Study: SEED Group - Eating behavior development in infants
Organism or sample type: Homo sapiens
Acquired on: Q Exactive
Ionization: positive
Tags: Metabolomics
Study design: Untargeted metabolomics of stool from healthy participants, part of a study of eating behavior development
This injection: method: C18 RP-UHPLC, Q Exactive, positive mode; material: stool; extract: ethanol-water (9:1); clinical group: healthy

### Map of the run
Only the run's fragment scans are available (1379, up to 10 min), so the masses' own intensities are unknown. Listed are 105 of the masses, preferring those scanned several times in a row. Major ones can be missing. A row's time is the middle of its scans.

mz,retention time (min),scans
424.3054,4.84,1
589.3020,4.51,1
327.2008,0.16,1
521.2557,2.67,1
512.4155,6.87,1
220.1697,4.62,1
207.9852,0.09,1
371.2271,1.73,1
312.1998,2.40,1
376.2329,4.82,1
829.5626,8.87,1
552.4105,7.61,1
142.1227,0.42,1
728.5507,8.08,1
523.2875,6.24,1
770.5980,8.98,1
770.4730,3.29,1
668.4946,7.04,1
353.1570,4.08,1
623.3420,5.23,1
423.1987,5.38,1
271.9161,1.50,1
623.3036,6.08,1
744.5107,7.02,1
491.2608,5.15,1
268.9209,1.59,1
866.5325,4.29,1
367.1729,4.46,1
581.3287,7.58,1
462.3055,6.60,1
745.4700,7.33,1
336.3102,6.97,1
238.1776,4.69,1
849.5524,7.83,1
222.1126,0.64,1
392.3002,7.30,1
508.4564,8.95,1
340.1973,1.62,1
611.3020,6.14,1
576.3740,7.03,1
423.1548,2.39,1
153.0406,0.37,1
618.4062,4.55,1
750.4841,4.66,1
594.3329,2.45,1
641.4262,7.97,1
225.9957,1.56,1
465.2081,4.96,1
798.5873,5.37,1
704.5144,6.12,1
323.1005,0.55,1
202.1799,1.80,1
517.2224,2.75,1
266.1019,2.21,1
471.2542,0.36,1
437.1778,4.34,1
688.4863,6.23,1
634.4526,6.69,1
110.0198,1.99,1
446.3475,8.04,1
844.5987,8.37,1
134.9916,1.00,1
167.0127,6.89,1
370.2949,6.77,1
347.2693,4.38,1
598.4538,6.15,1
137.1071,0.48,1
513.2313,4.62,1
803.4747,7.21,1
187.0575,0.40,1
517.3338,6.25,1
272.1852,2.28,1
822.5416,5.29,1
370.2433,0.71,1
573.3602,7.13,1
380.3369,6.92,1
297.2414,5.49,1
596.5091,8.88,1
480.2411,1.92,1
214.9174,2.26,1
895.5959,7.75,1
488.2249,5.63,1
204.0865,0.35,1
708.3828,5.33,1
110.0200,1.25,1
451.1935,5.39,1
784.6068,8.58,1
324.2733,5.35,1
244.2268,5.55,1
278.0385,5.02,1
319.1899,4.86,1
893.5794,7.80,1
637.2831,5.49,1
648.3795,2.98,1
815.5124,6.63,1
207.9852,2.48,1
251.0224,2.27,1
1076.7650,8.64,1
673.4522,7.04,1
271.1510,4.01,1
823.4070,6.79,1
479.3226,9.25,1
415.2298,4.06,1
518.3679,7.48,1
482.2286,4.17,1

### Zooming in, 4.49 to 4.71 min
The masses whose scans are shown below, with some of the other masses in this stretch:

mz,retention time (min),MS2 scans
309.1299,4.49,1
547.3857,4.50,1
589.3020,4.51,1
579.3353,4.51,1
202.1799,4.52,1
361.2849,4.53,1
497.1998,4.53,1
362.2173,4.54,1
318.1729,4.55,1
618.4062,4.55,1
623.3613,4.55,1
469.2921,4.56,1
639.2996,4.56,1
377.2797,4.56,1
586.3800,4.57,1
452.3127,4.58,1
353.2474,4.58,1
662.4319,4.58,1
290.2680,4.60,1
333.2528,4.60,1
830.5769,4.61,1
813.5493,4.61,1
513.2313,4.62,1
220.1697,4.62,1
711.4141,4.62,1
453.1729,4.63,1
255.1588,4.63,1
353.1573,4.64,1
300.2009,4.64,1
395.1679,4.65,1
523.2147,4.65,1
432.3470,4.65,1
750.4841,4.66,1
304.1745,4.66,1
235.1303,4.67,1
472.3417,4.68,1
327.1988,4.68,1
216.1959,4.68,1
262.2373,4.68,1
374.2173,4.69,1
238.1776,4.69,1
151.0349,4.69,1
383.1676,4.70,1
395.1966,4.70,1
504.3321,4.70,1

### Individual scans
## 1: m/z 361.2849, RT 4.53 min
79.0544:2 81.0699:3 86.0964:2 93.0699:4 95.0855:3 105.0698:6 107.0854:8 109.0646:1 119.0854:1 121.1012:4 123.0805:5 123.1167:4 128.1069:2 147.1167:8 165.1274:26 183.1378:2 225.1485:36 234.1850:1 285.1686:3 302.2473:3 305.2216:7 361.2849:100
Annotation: Neutral losses: C4H8 to 305.2216. By mass alone: 165.1274 C11H17O+, 147.1167 C11H15+, 123.1167 C9H15+, 123.0805 C8H11O+, 121.1012 C9H13+, 107.0854 C8H11+, 105.0698 C8H9+, 95.0855 C7H11+, 93.0699 C7H9+, 86.0964 C5H12N+, 81.0699 C6H9+.

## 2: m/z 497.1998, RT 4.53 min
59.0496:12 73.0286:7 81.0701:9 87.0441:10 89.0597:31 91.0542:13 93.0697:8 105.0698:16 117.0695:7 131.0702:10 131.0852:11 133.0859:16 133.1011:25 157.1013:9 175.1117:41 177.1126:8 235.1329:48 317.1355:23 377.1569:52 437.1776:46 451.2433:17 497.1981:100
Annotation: Ion formula probably C22H34NaO11+. Confidence 0.56.
Peak assignments:
59.0496 C3H7O+
73.0286 C3H5O2+
81.0701 C6H9+
87.0441 C4H7O2+
89.0597 C4H9O2+
91.0542 C7H7+
93.0697 C7H9+
105.0698 C8H9+
117.0695 C9H9+
131.0702 C6H11O3+
131.0852 C10H11+
157.1013 C12H13+
175.1117 C12H15O+
177.1126 C8H17O4+
235.1329 C14H19O3+
317.1355 C16H22NaO5+
377.1569 C18H26NaO7+
437.1776 C20H30NaO9+ (C2H4O2 lost)
497.1981 precursor

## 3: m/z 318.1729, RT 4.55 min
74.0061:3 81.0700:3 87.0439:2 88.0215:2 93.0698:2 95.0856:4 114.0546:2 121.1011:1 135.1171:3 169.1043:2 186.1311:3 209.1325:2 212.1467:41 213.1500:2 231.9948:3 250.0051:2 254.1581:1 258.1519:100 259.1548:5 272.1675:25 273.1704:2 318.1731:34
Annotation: C15H28NO4S+; most likely C15H27NO4S as [M+H]+. No structure assigned. Confidence 0.81. Likely class: Carboxylic acids and derivatives.
Peak assignments:
212.1467 C12H22NS+
258.1519 C13H24NO2S+ (C2H4O2 lost)
272.1675 C14H26NO2S+ (CH2O2 lost)
318.1731 precursor

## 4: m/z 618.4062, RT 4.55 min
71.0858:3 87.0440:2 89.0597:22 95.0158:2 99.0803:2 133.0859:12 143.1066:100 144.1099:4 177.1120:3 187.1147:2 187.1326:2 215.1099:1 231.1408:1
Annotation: [M+NH4]+ of C28H56O13, probably CCCCCC(=O)OCCOCCOCCOCCOCCOCCOCCOCCOCCOCCOCCO. Confidence 0.72.
Peak assignments:
89.0597 C4H9O2+ (piece *CCOCCO)
143.1066 C8H15O2+ (piece *CCOC(=O)CCCCC)
Possible structures for C28H56O13 [M+NH4]+ (probability):
CCCCCC(=O)OCCOCCOCCOCCOCCOCCOCCOCCOCCOCCOCCO, p=0.72
CCC(C)(C)C(=O)OCCOCCOCCOCCOCCOCCOCCOCCOCCOCCOCCO, p=0.03
not listed, p=0.25

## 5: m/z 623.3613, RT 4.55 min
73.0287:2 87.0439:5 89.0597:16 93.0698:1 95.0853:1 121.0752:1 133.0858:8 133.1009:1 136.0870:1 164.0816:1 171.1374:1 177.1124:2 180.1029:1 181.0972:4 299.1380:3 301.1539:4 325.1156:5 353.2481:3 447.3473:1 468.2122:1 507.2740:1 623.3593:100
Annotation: Appears at about the same time as scan 4, and together they fit one molecule, C28H56O13, as [M+NH4]+ there and [M+Na]+ here. Tentatively CCCCCC(=O)OCCOCCOCCOCCOCCOCCOCCOCCOCCOCCOCCO (C28H56O13, [M+Na]+). Another ion of the same compound would help confirm this. Confidence 0.67.
Peak assignments:
73.0287 C3H5O2+
87.0439 C4H7O2+
89.0597 C4H9O2+
93.0698 C7H9+
95.0853 C7H11+
171.1374 C10H19O2+
177.1124 C8H17O4+
623.3593 precursor

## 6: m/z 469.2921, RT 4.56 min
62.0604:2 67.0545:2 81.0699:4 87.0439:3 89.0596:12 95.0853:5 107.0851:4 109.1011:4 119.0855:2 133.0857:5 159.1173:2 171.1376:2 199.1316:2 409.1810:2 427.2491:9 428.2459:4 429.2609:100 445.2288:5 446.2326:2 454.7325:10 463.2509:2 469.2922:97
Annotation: Ion formula probably C27H42NaO5+. Another ion of the same compound would help confirm this. Confidence 0.85.
Peak assignments:
81.0699 C6H9+
95.0853 C7H11+
109.1011 C8H13+
429.2609 C24H38NaO5+ (C3H4 lost)
469.2922 precursor

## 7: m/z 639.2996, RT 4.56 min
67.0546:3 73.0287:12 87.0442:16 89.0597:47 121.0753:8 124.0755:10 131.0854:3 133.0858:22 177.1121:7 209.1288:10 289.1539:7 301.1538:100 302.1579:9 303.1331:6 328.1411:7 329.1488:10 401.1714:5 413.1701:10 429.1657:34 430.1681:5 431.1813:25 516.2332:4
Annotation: By mass alone: 124.0755 C7H10NO+, 121.0753 C7H9N2+, 89.0597 C4H9O2+, 87.0442 C4H7O2+, 73.0287 C3H5O2+.

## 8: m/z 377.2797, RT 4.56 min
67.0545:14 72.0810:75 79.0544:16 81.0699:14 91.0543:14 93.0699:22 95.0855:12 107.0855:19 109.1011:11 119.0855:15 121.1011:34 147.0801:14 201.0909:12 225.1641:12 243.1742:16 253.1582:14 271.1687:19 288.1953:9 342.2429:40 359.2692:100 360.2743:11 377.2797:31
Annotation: C22H37N2O3+; most likely C22H36N2O3 as [M+H]+. No structure assigned. Confidence 0.94.
Peak assignments:
67.0545 C5H7+
72.0810 C4H10N+
79.0544 C6H7+
81.0699 C6H9+
91.0543 C7H7+
93.0699 C7H9+
95.0855 C7H11+
107.0855 C8H11+
109.1011 C8H13+
119.0855 C9H11+
121.1011 C9H13+
147.0801 C10H11O+
201.0909 C13H13O2+
243.1742 C17H23O+
288.1953 C18H26NO2+ (C4H11NO lost)
342.2429 C22H32NO2+ (H2O + NH3 lost)
359.2692 C22H35N2O2+ (H2O lost)
377.2797 precursor

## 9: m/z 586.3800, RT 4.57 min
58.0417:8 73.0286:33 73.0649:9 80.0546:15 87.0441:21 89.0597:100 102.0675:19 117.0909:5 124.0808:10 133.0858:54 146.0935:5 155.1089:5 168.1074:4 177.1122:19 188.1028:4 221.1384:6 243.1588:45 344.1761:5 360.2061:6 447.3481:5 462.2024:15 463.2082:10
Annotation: C27H56NO12+; most likely C27H52O12 as [M+NH4]+. No structure assigned. This scan alone may not settle the call. Confidence 0.89.
Peak assignments:
73.0286 C3H5O2+
73.0649 C4H9O+
87.0441 C4H7O2+
89.0597 C4H9O2+
117.0909 C6H13O2+
177.1122 C8H17O4+
221.1384 C10H21O5+
243.1588 C13H23O4+
Possible structures for C27H52O12 [M+NH4]+ (probability):
O=C(CCCCCCCCCC(=O)OCCOCCOCCOCCO)OCCOCCOCCOCCO (in silico), p=0.13
not listed, p=0.87

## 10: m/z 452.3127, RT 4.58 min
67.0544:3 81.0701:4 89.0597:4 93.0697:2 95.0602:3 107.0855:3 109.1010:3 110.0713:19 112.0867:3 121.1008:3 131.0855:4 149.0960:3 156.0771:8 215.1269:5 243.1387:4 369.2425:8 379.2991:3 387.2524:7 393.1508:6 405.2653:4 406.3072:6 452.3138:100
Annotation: C24H42N3O5+; most likely C24H41N3O5 as [M+H]+. No structure assigned. This scan alone may not settle the call. Confidence 0.70.
Peak assignments:
67.0544 C5H7+
81.0701 C6H9+
93.0697 C7H9+
95.0602 C5H7N2+
107.0855 C8H11+
109.1010 C8H13+
110.0713 C5H8N3+
112.0867 C5H10N3+
121.1008 C9H13+
131.0855 C10H11+
149.0960 C10H13O+
156.0771 C6H10N3O2+
215.1269 C11H19O4+
243.1387 C16H19O2+
406.3072 C23H40N3O3+ (CH2O2 lost)
452.3138 precursor

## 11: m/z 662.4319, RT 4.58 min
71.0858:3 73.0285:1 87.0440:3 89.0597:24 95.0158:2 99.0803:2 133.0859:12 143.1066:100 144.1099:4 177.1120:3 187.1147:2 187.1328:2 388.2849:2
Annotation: [M+NH4]+ of C30H60O14, probably CCCCCC(=O)OCCOCCOCCOCCOCCOCCOCCOCCOCCOCCOCCOCCO. Confidence 0.74. Likely class: Fatty Acyls.
Peak assignments:
89.0597 C4H9O2+ (piece *CCOCCO)
143.1066 C8H15O2+ (piece *CCOC(=O)CCCCC)
Possible structures for C30H60O14 [M+NH4]+ (probability):
CCCCCC(=O)OCCOCCOCCOCCOCCOCCOCCOCCOCCOCCOCCOCCO, p=0.74
not listed, p=0.26

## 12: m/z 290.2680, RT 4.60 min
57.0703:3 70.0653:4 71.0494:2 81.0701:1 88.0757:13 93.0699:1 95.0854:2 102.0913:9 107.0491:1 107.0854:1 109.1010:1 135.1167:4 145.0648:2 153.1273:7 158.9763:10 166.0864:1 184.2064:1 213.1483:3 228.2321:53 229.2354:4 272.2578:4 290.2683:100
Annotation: Likely 2-[decyl-[2-(2-hydroxyethoxy)ethyl]amino]ethanol, CCCCCCCCCCN(CCO)CCOCCO or a close isomer (C16H35NO3, [M+H]+). Confidence 0.73. Likely class: Organonitrogen compounds.
Peak assignments:
57.0703 C4H9+
70.0653 C4H8N+
71.0494 C4H7O+
88.0757 C4H10NO+
95.0854 C7H11+
102.0913 C5H12NO+
135.1167 C10H15+
153.1273 C10H17O+
228.2321 C14H30NO+ (C2H6O2 lost)
272.2578 C16H34NO2+ (H2O lost)
290.2683 precursor

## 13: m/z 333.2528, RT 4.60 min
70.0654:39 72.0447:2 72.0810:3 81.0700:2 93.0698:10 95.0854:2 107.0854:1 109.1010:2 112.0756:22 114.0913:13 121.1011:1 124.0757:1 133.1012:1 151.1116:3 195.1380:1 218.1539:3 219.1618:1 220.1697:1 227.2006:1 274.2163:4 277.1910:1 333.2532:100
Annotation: Ion formula C20H33N2O2+; adduct and structure open. Confidence 0.99.
Peak assignments:
70.0654 C4H8N+
72.0447 C3H6NO+
72.0810 C4H10N+
81.0700 C6H9+
93.0698 C7H9+
95.0854 C7H11+
109.1010 C8H13+
112.0756 C6H10NO+
114.0913 C6H12NO+
151.1116 C10H15O+
218.1539 C14H20NO+
274.2163 C18H28NO+ (C2H5NO lost)
333.2532 precursor
Possible structures for C20H32N2O2 [M+H]+ (probability):
CC1CC2N(C)C(=O)CCC2(C)C2CCC3(C)C(=NO)CCC3C12, p=0.10
CN1C(=O)CCC2(C)C3CCC4(C)C(NC=O)CCC4C3CCC12, p=0.05
not listed, p=0.85

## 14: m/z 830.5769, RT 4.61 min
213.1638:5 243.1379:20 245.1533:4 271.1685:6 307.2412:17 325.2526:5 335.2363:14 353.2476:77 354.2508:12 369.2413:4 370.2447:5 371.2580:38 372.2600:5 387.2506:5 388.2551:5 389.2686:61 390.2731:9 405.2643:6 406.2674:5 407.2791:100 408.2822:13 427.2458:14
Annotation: [2M+NH4]+ of C24H38O5; a weak lead is CC(CCC(=O)O)C1CCC2C3C(=O)C(O)C4CC(O)CCC4(C)C3CCC12C or something close to it. Confidence 0.70. Likely class: Steroids and steroid derivatives. Another ion of the same compound would help confirm this.
Peak assignments:
213.1638 C16H21+
243.1379 C16H19O2+
271.1685 C18H23O2+
307.2412 C23H31+
325.2526 C23H33O+
335.2363 C24H31O+
353.2476 C24H33O2+
370.2447 C16H36NO8+
371.2580 C24H35O3+
389.2686 C24H37O4+
405.2643 C24H37O5+
407.2791 C24H39O5+

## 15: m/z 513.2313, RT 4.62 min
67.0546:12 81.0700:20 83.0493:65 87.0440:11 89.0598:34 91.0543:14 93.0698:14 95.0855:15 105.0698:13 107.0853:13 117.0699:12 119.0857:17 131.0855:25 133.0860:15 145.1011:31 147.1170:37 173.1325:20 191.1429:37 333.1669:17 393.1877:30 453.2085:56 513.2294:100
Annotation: Ion formula probably C23H38NaO11+. Another ion of the same compound would help confirm this. Confidence 0.71.
Peak assignments:
67.0546 C5H7+
81.0700 C6H9+
83.0493 C5H7O+
87.0440 C4H7O2+
89.0598 C4H9O2+
91.0543 C7H7+
93.0698 C7H9+
95.0855 C7H11+
105.0698 C8H9+
107.0853 C8H11+
117.0699 C9H9+
119.0857 C9H11+
131.0855 C10H11+
145.1011 C11H13+
147.1170 C11H15+
173.1325 C13H17+
191.1429 C13H19O+
333.1669 C17H26NaO5+
393.1877 C19H30NaO7+
453.2085 C21H34NaO9+ (C2H4O2 lost)
513.2294 precursor

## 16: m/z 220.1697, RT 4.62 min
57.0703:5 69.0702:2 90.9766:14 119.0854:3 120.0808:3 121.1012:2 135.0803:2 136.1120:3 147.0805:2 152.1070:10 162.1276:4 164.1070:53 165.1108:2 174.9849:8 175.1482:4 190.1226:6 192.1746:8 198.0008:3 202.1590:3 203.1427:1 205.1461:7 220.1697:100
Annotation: C14H22NO+; most likely C14H21NO as [M+H]+. No structure assigned. Confidence 0.93.
Peak assignments:
57.0703 C4H9+
119.0854 C9H11+
120.0808 C8H10N+
121.1012 C9H13+ (C5H9NO lost)
136.1120 C9H14N+ (C5H8O lost)
147.0805 C10H11O+ (C4H11N lost)
152.1070 C9H14NO+ (C5H8 lost)
162.1276 C11H16N+ (C3H6O lost)
164.1070 C10H14NO+ (C4H8 lost)
175.1482 C13H19+ (CH3NO lost)
190.1226 C12H16NO+ (C2H6 lost)
192.1746 C13H22N+ (CO lost)
202.1590 C14H20N+ (H2O lost)
205.1461 C13H19NO+•
220.1697 precursor

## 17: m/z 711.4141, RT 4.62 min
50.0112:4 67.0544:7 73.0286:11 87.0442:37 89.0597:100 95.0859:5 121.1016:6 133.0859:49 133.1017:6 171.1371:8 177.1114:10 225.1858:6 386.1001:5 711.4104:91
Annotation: C32H64NaO15+; most likely C32H64O15 as [M+Na]+. No structure assigned. Another ion of the same compound would help confirm this. Confidence 0.72.
Peak assignments:
67.0544 C5H7+
73.0286 C3H5O2+
87.0442 C4H7O2+
89.0597 C4H9O2+
95.0859 C7H11+
121.1016 C9H13+
171.1371 C10H19O2+
177.1114 C8H17O4+
225.1858 C14H25O2+
711.4104 precursor

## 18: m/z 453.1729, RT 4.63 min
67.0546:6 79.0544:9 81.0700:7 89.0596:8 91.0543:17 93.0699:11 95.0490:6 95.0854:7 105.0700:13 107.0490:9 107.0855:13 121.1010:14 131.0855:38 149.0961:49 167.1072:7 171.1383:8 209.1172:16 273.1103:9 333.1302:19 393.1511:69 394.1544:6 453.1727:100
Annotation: C20H30NaO10+; most likely C20H30O10 as [M+Na]+. No structure assigned. Confidence 0.94. Likely class: Carboxylic acids and derivatives.
Peak assignments:
67.0546 C5H7+
79.0544 C6H7+
81.0700 C6H9+
89.0596 C4H9O2+
91.0543 C7H7+
93.0699 C7H9+
95.0490 C6H7O+
95.0854 C7H11+
105.0700 C8H9+
107.0490 C7H7O+
107.0855 C8H11+
121.1010 C9H13+
131.0855 C10H11+
149.0961 C10H13O+
167.1072 C10H15O2+
171.1383 C10H19O2+
209.1172 C12H17O3+
273.1103 C14H18NaO4+
333.1302 C16H22NaO6+
393.1511 C18H26NaO8+ (C2H4O2 lost)
453.1727 precursor
Possible structures for C20H30O10 [M+Na]+ (probability):
CC(=O)OC(C)CC(CC(CC1CC(OC(C)=O)CC(=O)O1)OC(C)=O)OC(C)=O, p=0.24
CC(=O)OCC1C(COC(C)=O)C(COC(C)=O)C(COC(C)=O)C1COC(C)=O, p=0.08
not listed, p=0.68

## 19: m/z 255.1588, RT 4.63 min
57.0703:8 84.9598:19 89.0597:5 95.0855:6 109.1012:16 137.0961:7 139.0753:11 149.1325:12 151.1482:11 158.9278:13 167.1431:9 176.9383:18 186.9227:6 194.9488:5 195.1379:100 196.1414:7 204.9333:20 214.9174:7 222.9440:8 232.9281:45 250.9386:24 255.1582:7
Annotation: C14H23O4+; most likely C14H22O4 as [M+H]+. No structure assigned. Confidence 0.88.
Peak assignments:
57.0703 C4H9+
95.0855 C7H11+
109.1012 C8H13+
137.0961 C9H13O+
139.0753 C8H11O2+
149.1325 C11H17+
151.1482 C11H19+
167.1431 C11H19O+ (C3H4O3 lost)
195.1379 C12H19O2+ (C2H4O2 lost)
255.1582 precursor

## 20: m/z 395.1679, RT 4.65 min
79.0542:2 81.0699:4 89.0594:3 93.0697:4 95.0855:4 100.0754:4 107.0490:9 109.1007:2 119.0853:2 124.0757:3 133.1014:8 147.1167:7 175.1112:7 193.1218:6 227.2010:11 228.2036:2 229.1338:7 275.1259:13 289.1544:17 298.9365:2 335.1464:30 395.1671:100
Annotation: C18H28NaO8+; most likely C18H28O8 as [M+Na]+. No structure assigned. This scan alone may not settle the call. Confidence 0.86.
Peak assignments:
79.0542 C6H7+
81.0699 C6H9+
89.0594 C4H9O2+
93.0697 C7H9+
95.0855 C7H11+
107.0490 C7H7O+
109.1007 C8H13+
119.0853 C9H11+
147.1167 C11H15+
175.1112 C12H15O+
193.1218 C12H17O2+
227.2010 C14H27O2+
275.1259 C14H20NaO4+
335.1464 C16H24NaO6+ (C2H4O2 lost)
395.1671 precursor

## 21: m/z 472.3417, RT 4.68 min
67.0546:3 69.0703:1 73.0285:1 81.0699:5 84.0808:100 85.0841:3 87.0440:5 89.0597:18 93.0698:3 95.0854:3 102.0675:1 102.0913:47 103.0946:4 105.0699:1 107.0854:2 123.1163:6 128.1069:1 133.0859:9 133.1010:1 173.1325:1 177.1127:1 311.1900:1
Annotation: Ion formula C29H46NO4+; adduct and structure open. Confidence 1.00.
Peak assignments:
81.0699 C6H9+
84.0808 C5H10N+
87.0440 C4H7O2+
102.0913 C5H12NO+
123.1163 C9H15+

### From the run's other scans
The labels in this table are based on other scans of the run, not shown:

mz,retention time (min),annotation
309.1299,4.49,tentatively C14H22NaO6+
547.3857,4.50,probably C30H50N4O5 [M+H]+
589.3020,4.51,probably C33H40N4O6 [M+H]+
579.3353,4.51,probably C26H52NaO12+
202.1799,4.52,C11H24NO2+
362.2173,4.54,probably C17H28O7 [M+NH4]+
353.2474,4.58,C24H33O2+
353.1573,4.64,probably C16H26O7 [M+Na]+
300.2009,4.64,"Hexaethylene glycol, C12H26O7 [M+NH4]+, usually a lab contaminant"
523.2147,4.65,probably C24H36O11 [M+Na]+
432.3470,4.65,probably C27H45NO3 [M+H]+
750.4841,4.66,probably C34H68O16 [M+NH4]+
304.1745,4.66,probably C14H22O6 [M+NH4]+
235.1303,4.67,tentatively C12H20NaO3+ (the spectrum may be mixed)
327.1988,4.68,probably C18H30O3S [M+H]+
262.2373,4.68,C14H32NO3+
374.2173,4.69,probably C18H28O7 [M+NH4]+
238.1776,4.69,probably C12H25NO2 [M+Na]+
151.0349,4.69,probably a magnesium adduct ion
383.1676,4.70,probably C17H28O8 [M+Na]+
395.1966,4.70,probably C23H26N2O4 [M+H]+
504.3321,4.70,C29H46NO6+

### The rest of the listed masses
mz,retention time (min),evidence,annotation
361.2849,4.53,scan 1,not assigned
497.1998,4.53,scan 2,tentatively C22H34NaO11+
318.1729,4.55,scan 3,probably C15H27NO4S [M+H]+
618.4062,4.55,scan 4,"likely CCCCCC(=O)OCCOCCOCCOCCOCCOCCOCCOCCOCCOCCOCCO, C28H56O13 [M+NH4]+, usually a lab contaminant"
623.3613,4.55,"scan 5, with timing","probably [M+Na]+ of the molecule that gives 618.4062 (likely CCCCCC(=O)OCCOCCOCCOCCOCCOCCOCCOCCOCCOCCOCCO), usually a lab contaminant"
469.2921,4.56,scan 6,tentatively C27H42NaO5+
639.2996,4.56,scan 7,not assigned
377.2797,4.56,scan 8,probably C22H36N2O3 [M+H]+
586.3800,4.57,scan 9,probably C27H52O12 [M+NH4]+
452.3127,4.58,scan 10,probably C24H41N3O5 [M+H]+
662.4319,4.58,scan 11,"likely CCCCCC(=O)OCCOCCOCCOCCOCCOCCOCCOCCOCCOCCOCCOCCO, C30H60O14 [M+NH4]+, usually a lab contaminant"
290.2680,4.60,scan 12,"likely 2-[decyl-[2-(2-hydroxyethoxy)ethyl]amino]ethanol or an isomer, C16H35NO3 [M+H]+, usually a lab contaminant"
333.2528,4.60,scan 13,C20H33N2O2+
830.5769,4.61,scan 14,"tentatively CC(CCC(=O)O)C1CCC2C3C(=O)C(O)C4CC(O)CCC4(C)C3CCC12C or an isomer, C24H38O5 [2M+NH4]+"
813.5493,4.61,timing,probably [2M+H]+ of the molecule that gives 830.5769 (C24H38O5)
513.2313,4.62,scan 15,tentatively C23H38NaO11+
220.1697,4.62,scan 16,probably C14H21NO [M+H]+
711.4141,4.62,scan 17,probably C32H64O15 [M+Na]+
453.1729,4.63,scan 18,probably C20H30O10 [M+Na]+
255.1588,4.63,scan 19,probably C14H22O4 [M+H]+
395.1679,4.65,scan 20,probably C18H28O8 [M+Na]+
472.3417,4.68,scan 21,C29H46NO4+
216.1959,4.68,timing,probably [M+H]+ of the molecule that gives 238.1776 (C12H25NO2)

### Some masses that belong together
- At 4.55 min, 2 masses probably come from one molecule, likely CCCCCC(=O)OCCOCCOCCOCCOCCOCCOCCOCCOCCOCCOCCO (C28H56O13), usually a lab contaminant: 618.4062 [M+NH4]+ and 623.3613 [M+Na]+.
- At 4.61 min, 2 masses probably come from one molecule, tentatively CC(CCC(=O)O)C1CCC2C3C(=O)C(O)C4CC(O)CCC4(C)C3CCC12C or an isomer (C24H38O5): 830.5769 [2M+NH4]+ and 813.5493 [2M+H]+.
- At 4.69 min, 2 masses probably come from one molecule, C12H25NO2: 238.1776 [M+Na]+ and 216.1959 [M+H]+.